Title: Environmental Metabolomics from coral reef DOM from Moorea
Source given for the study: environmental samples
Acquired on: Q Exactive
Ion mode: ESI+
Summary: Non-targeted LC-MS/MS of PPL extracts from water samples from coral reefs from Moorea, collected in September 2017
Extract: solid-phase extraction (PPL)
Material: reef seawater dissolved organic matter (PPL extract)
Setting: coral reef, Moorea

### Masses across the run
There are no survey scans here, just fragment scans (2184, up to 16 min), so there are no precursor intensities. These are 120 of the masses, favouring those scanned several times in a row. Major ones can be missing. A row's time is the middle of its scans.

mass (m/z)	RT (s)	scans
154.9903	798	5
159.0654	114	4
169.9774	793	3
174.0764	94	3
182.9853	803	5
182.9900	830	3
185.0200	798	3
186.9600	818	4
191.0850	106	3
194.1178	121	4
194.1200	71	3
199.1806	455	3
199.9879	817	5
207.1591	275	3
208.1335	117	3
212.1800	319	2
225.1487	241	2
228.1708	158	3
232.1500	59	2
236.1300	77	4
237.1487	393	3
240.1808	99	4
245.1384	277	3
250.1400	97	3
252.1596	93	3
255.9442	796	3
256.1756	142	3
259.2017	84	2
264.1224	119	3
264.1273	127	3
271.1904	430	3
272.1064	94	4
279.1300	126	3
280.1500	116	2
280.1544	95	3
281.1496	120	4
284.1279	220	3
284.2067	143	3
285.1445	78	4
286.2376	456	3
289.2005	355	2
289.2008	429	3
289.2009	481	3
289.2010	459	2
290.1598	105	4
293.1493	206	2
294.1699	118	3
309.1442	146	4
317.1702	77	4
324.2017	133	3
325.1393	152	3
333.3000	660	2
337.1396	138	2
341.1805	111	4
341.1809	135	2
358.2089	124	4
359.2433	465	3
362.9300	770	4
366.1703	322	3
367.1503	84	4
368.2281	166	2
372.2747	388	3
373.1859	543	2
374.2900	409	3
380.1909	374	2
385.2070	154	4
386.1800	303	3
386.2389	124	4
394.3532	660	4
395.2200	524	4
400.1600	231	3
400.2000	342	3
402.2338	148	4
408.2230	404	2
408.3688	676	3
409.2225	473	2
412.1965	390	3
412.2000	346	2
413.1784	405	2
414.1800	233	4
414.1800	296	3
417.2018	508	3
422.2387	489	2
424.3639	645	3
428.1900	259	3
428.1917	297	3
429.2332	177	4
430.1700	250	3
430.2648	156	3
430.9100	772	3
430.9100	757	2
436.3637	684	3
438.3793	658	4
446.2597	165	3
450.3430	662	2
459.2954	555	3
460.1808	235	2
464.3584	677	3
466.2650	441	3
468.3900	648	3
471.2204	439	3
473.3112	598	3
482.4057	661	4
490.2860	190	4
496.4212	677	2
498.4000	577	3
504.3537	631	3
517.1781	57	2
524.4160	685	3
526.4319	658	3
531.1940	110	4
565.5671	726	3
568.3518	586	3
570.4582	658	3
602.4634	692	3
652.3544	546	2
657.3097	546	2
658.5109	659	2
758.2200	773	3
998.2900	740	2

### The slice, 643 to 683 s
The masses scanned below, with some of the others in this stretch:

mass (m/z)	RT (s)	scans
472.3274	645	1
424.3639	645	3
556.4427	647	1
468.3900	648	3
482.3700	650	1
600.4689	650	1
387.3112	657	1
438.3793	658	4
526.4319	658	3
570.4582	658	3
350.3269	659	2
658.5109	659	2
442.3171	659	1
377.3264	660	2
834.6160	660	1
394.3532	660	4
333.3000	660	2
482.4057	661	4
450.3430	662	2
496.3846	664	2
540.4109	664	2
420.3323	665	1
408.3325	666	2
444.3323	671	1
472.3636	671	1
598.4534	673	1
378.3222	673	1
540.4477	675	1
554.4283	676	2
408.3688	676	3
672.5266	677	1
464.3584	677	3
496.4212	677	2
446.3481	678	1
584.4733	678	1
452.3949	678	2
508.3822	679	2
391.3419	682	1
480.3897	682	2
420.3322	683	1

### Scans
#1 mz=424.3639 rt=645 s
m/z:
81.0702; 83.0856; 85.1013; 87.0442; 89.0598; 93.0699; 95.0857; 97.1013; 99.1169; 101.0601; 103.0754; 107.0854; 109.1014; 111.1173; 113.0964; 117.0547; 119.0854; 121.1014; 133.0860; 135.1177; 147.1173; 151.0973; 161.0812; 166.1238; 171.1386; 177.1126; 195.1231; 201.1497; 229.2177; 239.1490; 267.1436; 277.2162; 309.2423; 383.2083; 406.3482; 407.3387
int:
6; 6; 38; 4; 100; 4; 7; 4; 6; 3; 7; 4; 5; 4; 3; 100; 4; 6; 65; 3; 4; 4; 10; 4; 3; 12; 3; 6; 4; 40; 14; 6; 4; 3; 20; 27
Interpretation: Likely Laureth-5, CCCCCCCCCCCCOCCOCCOCCOCCOCCO or a close isomer (C22H46O6, [M+NH4]+). Confidence 0.88. Class: Organooxygen compounds.
Peak formulas, by exact mass: 239.1490 = C10H23O6+; 161.0812 = C7H13O4+; 151.0973 = C6H15O4+; 147.1173 = C11H15+; 121.1014 = C9H13+; 119.0854 = C9H11+; 117.0547 = C5H9O3+; 109.1014 = C8H13+; 107.0854 = C8H11+; 103.0754 = C5H11O2+; 99.1169 = C7H15+; 97.1013 = C7H13+; 95.0857 = C7H11+; 93.0699 = C7H9+; 85.1013 = C6H13+; 83.0856 = C6H11+; 81.0702 = C6H9+
Candidates for C22H46O6 [M+NH4]+, with the chance of each: Laureth-5, CCCCCCCCCCCCOCCOCCOCCOCCOCCO 0.47; CCCCCCCC(C)CCCOCCOCCOCCOCCOCCO 0.04; CCCCCCC(C)CCCCOCCOCCOCCOCCOCCO 0.03; not listed 0.46

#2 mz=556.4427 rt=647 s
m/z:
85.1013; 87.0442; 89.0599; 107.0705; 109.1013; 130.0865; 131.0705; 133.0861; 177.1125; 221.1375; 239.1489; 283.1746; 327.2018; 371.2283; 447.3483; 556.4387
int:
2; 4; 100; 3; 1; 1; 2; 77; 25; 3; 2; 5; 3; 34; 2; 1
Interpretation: Likely Octaethylene glycol monododecyl ether, CCCCCCCCCCCCOCCOCCOCCOCCOCCOCCOCCOCCO or a close isomer (C28H58O9, [M+NH4]+). Confidence 0.75. Class: Organooxygen compounds.
Peak formulas, by exact mass: 556.4387 = precursor; 371.2283 = C16H35O9+; 283.1746 = C12H27O7+; 177.1125 = C8H17O4+; 133.0861 = C6H13O3+; 89.0599 = C4H9O2+; 87.0442 = C4H7O2+

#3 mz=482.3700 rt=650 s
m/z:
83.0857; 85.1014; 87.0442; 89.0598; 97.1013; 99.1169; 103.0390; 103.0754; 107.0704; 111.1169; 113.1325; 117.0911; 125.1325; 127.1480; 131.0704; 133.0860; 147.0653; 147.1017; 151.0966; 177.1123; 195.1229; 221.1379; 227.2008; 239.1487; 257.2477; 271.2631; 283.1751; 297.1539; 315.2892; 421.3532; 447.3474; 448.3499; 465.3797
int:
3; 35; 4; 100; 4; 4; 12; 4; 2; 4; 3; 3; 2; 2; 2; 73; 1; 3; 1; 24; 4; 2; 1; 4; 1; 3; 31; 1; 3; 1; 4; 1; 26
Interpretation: Ion C24H52NO8+, likely [M+NH4]+ of C24H48O8; structure open. Confidence 0.82.
Peak formulas, by exact mass: 283.1751 = C12H27O7+; 195.1229 = C8H19O5+; 177.1123 = C8H17O4+; 133.0860 = C6H13O3+; 111.1169 = C8H15+; 103.0390 = C4H7O3+; 99.1169 = C7H15+; 89.0598 = C4H9O2+; 87.0442 = C4H7O2+; 85.1014 = C6H13+
Candidates for C24H48O8 [M+NH4]+, with the chance of each: 3,6,9,12,15,18-Hexaoxatriacontanoic acid, CCCCCCCCCCCCOCCOCCOCCOCCOCCOCC(=O)O 0.24; not listed 0.76

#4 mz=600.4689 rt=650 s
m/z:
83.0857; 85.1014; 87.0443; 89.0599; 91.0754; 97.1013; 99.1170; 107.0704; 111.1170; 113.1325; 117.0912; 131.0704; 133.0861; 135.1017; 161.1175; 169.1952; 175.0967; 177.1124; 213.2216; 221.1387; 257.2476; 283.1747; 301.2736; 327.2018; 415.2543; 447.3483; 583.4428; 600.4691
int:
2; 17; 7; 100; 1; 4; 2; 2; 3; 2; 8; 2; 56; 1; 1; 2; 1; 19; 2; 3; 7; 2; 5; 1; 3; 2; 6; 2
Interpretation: Tentatively CCCCCCCCCCOCC(C)OCC(C)OCCOCCOCCOCCOCCOCCOCCO or a related isomer (C30H62O10, [M+NH4]+). Confidence 0.50. Class: Organooxygen compounds.
Peak formulas, by exact mass: 600.4691 = precursor; 583.4428 = C30H63O10+ (loss of NH3); 301.2736 = C18H37O3+; 257.2476 = C16H33O2+; 177.1124 = C8H17O4+; 133.0861 = C6H13O3+; 117.0912 = C6H13O2+; 97.1013 = C7H13+; 89.0599 = C4H9O2+; 87.0443 = C4H7O2+; 85.1014 = C6H13+

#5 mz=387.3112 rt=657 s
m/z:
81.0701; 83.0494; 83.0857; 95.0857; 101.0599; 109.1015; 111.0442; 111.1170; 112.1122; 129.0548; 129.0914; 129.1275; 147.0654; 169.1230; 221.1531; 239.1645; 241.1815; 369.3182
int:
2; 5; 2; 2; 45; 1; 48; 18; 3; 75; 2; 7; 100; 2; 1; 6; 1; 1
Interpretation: Ion C22H43O5+, likely [M+H]+ of C22H42O5; structure open. Confidence 0.97. Class: Fatty Acyls.
Peak formulas, by exact mass: 147.0654 = C6H11O4+; 129.1275 = C8H17O+; 129.0548 = C6H9O3+; 111.1170 = C8H15+; 111.0442 = C6H7O2+; 101.0599 = C5H9O2+; 83.0494 = C5H7O+

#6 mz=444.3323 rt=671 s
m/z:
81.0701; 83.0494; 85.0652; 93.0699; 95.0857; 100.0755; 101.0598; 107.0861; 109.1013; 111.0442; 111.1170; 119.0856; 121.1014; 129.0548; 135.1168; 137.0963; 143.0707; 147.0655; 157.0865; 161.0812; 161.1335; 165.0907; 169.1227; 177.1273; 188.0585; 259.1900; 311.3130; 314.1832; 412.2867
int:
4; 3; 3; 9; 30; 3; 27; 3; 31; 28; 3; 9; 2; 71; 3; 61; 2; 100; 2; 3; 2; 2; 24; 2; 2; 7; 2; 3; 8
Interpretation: Tentative composition C24H46NO6+. Confidence 0.84.
Peak formulas, by exact mass: 259.1900 = C14H27O4+; 169.1227 = C10H17O2+; 147.0655 = C6H11O4+; 137.0963 = C9H13O+; 129.0548 = C6H9O3+; 119.0856 = C9H11+; 111.0442 = C6H7O2+; 109.1013 = C8H13+; 101.0598 = C5H9O2+; 95.0857 = C7H11+; 93.0699 = C7H9+; 81.0701 = C6H9+

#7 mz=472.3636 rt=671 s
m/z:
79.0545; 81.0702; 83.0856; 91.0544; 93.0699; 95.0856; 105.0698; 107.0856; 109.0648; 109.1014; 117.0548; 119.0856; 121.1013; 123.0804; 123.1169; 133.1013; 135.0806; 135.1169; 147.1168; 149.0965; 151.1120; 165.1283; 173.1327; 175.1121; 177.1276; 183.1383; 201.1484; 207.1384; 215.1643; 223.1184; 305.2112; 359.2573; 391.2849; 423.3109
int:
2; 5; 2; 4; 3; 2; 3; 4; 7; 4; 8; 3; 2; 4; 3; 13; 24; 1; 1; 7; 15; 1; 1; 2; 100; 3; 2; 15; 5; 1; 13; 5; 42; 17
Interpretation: Tentative composition C26H50NO6+. Confidence 0.75.
Peak formulas, by exact mass: 423.3109 = C25H43O5+; 391.2849 = C24H39O4+; 359.2573 = C23H35O3+; 215.1643 = C12H23O3+; 207.1384 = C13H19O2+; 177.1276 = C12H17O+; 151.1120 = C10H15O+; 149.0965 = C10H13O+; 135.0806 = C9H11O+; 133.1013 = C10H13+; 117.0548 = C5H9O3+; 109.1014 = C8H13+; 109.0648 = C7H9O+; 107.0856 = C8H11+; 81.0702 = C6H9+

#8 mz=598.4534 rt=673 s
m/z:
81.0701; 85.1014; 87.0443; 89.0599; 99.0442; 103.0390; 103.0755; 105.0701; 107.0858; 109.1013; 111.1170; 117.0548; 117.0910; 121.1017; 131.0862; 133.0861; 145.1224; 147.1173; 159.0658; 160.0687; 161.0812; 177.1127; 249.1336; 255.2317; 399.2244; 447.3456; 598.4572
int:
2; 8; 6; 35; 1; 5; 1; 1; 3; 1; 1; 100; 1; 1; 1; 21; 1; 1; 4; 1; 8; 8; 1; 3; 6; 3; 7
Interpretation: Tentatively CCCCCCCCCCCCCOCCOCCOCCOCCOCCOCCOCCOCC(=O)OC or a related isomer (C30H60O10, [M+NH4]+). Confidence 0.61. Class: Carboxylic acids and derivatives.
Peak formulas, by exact mass: 598.4572 = precursor; 177.1127 = C8H17O4+; 161.0812 = C7H13O4+; 159.0658 = C7H11O4+; 133.0861 = C6H13O3+; 117.0548 = C5H9O3+; 103.0390 = C4H7O3+; 89.0599 = C4H9O2+; 87.0443 = C4H7O2+; 85.1014 = C6H13+

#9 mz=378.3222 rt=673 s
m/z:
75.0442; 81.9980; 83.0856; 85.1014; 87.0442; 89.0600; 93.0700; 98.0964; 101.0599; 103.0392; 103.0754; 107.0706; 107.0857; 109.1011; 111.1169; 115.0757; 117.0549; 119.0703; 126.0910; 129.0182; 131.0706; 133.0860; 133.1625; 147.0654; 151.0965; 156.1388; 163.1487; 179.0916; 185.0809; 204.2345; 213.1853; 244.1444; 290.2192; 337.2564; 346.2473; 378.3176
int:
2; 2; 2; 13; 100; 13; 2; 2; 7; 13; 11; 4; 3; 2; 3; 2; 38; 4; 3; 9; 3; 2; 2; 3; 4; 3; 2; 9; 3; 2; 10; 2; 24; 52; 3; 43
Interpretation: Tentative composition C20H44NO5+. Confidence 0.53.
Peak formulas, by exact mass: 378.3176 = precursor; 179.0916 = C7H15O5+; 151.0965 = C6H15O4+; 119.0703 = C5H11O3+; 117.0549 = C5H9O3+; 103.0754 = C5H11O2+; 103.0392 = C4H7O3+; 101.0599 = C5H9O2+; 87.0442 = C4H7O2+; 85.1014 = C6H13+

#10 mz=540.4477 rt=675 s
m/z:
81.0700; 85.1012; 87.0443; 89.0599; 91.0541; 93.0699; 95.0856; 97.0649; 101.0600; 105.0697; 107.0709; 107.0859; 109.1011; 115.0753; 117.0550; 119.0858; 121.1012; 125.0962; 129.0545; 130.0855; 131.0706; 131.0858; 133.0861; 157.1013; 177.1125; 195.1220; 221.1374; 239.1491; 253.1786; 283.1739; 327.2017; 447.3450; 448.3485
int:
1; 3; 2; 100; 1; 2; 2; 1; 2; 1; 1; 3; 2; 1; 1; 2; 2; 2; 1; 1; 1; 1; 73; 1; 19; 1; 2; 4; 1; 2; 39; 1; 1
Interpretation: Tentatively CCCCCCCCCCCCCCOCCOCCOCCOCCOCCOCCOCCO or a related isomer (C28H58O8, [M+NH4]+). Confidence 0.60. Class: Organooxygen compounds.
Peak formulas, by exact mass: 327.2017 = C14H31O8+

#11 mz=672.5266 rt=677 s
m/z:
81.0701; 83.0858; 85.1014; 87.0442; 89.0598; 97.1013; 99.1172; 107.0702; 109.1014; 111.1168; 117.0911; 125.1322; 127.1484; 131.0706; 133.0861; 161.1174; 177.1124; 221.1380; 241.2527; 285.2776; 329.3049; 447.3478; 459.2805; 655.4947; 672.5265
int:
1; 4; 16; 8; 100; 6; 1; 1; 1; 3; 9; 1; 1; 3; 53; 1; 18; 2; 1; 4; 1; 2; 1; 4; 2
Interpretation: Ion C34H74NO11+, likely [M+NH4]+ of C34H70O11; structure open. Confidence 0.89. Class: Organooxygen compounds.
Peak formulas, by exact mass: 672.5265 = precursor; 177.1124 = C8H17O4+; 133.0861 = C6H13O3+; 117.0911 = C6H13O2+; 97.1013 = C7H13+; 89.0598 = C4H9O2+; 87.0442 = C4H7O2+; 85.1014 = C6H13+; 83.0858 = C6H11+
Candidates for C34H70O11 [M+NH4]+, with the chance of each: CCCCCCCCCCCCCCOCCOCCOCCOCCOCCOCCOCCOCCOCCOCCO 0.28; CCCCCCCCCCCCC(C)OCCOCCOCCOCCOCCOCCOCCOCCOCCOCCO (in silico) 0.05; not listed 0.67

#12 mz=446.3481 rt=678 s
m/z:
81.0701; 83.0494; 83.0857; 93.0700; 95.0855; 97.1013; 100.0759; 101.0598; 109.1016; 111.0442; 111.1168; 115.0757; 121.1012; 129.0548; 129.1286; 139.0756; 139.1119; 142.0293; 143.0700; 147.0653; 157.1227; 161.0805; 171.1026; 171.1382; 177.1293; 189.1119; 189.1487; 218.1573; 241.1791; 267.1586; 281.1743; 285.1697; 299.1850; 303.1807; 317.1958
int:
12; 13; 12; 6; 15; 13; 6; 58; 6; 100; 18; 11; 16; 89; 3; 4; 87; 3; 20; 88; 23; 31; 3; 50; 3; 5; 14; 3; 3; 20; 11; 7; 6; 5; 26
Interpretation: Tentatively 6-(2-hexadecanoyloxyethoxy)-6-oxohexanoic acid, CCCCCCCCCCCCCCCC(=O)OCCOC(=O)CCCCC(=O)O or a related isomer (C24H44O6, [M+NH4]+). Confidence 0.51. Class: Fatty Acyls.
Peak formulas, by exact mass: 317.1958 = C16H29O6+; 303.1807 = C15H27O6+; 189.1487 = C10H21O3+; 189.1119 = C9H17O4+; 171.1382 = C10H19O2+; 161.0805 = C7H13O4+; 157.1227 = C9H17O2+; 147.0653 = C6H11O4+; 143.0700 = C7H11O3+; 139.1119 = C9H15O+; 129.0548 = C6H9O3+; 121.1012 = C9H13+; 115.0757 = C6H11O2+; 111.1168 = C8H15+; 111.0442 = C6H7O2+; 109.1016 = C8H13+; 101.0598 = C5H9O2+; 97.1013 = C7H13+; 95.0855 = C7H11+; 93.0700 = C7H9+; 83.0857 = C6H11+; 83.0494 = C5H7O+; 81.0701 = C6H9+

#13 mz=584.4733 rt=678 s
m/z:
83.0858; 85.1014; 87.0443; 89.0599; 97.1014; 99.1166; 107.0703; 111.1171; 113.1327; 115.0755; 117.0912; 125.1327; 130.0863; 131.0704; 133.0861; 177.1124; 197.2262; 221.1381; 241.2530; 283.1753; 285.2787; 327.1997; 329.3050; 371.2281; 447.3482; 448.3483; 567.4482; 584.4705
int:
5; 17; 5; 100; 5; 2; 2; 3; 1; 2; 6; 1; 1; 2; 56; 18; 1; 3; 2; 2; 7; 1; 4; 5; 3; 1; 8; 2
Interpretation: Tentatively CCCCCCCCCCCCCCOCCOCCOCCOCCOCCOCCOCCOCCO or a related isomer (C30H62O9, [M+NH4]+). Confidence 0.65. Class: Organooxygen compounds.
Peak formulas, by exact mass: 584.4705 = precursor; 567.4482 = C30H63O9+ (loss of NH3); 371.2281 = C16H35O9+; 285.2787 = C18H37O2+; 177.1124 = C8H17O4+; 133.0861 = C6H13O3+; 117.0912 = C6H13O2+; 97.1014 = C7H13+; 89.0599 = C4H9O2+; 87.0443 = C4H7O2+; 85.1014 = C6H13+; 83.0858 = C6H11+

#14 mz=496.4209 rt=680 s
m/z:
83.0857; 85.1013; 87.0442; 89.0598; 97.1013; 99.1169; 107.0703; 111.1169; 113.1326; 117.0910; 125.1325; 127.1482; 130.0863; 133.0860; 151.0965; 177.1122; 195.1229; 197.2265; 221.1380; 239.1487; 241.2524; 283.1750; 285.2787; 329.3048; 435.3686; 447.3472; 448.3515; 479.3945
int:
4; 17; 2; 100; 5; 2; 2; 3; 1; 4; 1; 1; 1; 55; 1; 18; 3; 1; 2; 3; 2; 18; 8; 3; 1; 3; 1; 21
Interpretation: Tentatively 3,6,9,12,15,18-Hexaoxadotriacontan-1-ol, CCCCCCCCCCCCCCOCCOCCOCCOCCOCCOCCO or a related isomer (C26H54O7, [M+NH4]+). Confidence 0.59. Class: Organooxygen compounds.
Peak formulas, by exact mass: 479.3945 = C26H55O7+ (loss of NH3); 283.1750 = C12H27O7+; 97.1013 = C7H13+; 85.1013 = C6H13+

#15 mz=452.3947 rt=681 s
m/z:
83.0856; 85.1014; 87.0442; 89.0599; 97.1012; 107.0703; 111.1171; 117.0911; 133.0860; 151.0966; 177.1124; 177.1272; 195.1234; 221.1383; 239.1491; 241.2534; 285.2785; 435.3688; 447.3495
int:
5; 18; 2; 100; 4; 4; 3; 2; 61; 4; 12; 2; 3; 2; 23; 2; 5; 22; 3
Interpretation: Likely CCCCCCCCCCCCCCOCCOCCOCCOCCOCCO or a close isomer (C24H50O6, [M+NH4]+). Confidence 0.73. Class: Organooxygen compounds.
Peak formulas, by exact mass: 435.3688 = C24H51O6+ (loss of NH3); 239.1491 = C10H23O6+; 151.0966 = C6H15O4+; 97.1012 = C7H13+; 85.1014 = C6H13+; 83.0856 = C6H11+

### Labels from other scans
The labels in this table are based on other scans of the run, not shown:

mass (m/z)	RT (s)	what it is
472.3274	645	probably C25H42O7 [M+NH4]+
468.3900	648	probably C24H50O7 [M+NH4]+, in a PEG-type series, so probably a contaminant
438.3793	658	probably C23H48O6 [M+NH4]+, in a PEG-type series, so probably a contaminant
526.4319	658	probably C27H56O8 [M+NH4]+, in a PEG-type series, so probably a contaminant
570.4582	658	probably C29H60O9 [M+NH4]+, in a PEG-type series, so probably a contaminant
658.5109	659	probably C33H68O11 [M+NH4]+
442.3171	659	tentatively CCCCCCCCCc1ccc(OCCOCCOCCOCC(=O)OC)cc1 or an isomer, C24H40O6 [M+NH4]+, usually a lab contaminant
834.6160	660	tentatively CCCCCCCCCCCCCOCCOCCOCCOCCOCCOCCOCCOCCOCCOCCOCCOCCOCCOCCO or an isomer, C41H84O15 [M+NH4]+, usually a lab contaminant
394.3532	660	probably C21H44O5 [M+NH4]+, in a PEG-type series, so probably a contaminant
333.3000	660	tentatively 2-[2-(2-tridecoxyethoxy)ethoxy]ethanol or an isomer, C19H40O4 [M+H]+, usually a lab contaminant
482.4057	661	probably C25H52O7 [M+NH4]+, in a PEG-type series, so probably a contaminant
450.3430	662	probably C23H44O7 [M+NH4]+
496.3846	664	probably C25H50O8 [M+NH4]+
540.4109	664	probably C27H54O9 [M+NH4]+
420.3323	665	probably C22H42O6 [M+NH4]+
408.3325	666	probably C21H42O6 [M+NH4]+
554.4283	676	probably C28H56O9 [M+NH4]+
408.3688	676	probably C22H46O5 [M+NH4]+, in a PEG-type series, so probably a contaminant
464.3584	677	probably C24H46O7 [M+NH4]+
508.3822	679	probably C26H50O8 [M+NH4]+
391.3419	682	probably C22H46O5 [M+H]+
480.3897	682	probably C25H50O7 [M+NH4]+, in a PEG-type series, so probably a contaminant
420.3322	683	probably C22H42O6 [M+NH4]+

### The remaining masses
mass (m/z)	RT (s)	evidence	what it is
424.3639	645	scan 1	likely Laureth-5 or an isomer, C22H46O6 [M+NH4]+, usually a lab contaminant
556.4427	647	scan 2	likely Octaethylene glycol monododecyl ether or an isomer, C28H58O9 [M+NH4]+, usually a lab contaminant
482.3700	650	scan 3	probably C24H48O8 [M+NH4]+
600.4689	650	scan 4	tentatively CCCCCCCCCCOCC(C)OCC(C)OCCOCCOCCOCCOCCOCCOCCO or an isomer, C30H62O10 [M+NH4]+, usually a lab contaminant
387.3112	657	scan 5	probably C22H42O5 [M+H]+
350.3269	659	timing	probably [M+NH4]+ of the molecule that gives 333.3000 (tentatively 2-[2-(2-tridecoxyethoxy)ethoxy]ethanol or an isomer), usually a lab contaminant
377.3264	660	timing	probably [M+H]+ of the molecule that gives 394.3532 (C21H44O5), in a PEG-type series, so probably a contaminant
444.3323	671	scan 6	tentatively C24H46NO6+
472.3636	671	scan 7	tentatively C26H50NO6+
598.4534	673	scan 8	tentatively CCCCCCCCCCCCCOCCOCCOCCOCCOCCOCCOCCOCC(=O)OC or an isomer, C30H60O10 [M+NH4]+, usually a lab contaminant
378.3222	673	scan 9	tentatively C20H44NO5+
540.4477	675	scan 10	tentatively CCCCCCCCCCCCCCOCCOCCOCCOCCOCCOCCOCCO or an isomer, C28H58O8 [M+NH4]+, usually a lab contaminant
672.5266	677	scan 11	probably C34H70O11 [M+NH4]+, in a PEG-type series, so probably a contaminant
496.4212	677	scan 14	tentatively 3,6,9,12,15,18-Hexaoxadotriacontan-1-ol or an isomer, C26H54O7 [M+NH4]+, usually a lab contaminant
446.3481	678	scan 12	tentatively 6-(2-hexadecanoyloxyethoxy)-6-oxohexanoic acid or an isomer, C24H44O6 [M+NH4]+
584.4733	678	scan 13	tentatively CCCCCCCCCCCCCCOCCOCCOCCOCCOCCOCCOCCOCCO or an isomer, C30H62O9 [M+NH4]+, usually a lab contaminant
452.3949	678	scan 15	likely CCCCCCCCCCCCCCOCCOCCOCCOCCOCCO or an isomer, C24H50O6 [M+NH4]+, usually a lab contaminant

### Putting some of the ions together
- At 660 s, 2 masses probably come from one molecule, C21H44O5, in a PEG-type series, so probably a contaminant: 394.3532 [M+NH4]+ and 377.3264 [M+H]+.
- At 660 s, 2 masses probably come from one molecule, tentatively 2-[2-(2-tridecoxyethoxy)ethoxy]ethanol or an isomer (C19H40O4), usually a lab contaminant: 333.3000 [M+H]+ and 350.3269 [M+NH4]+.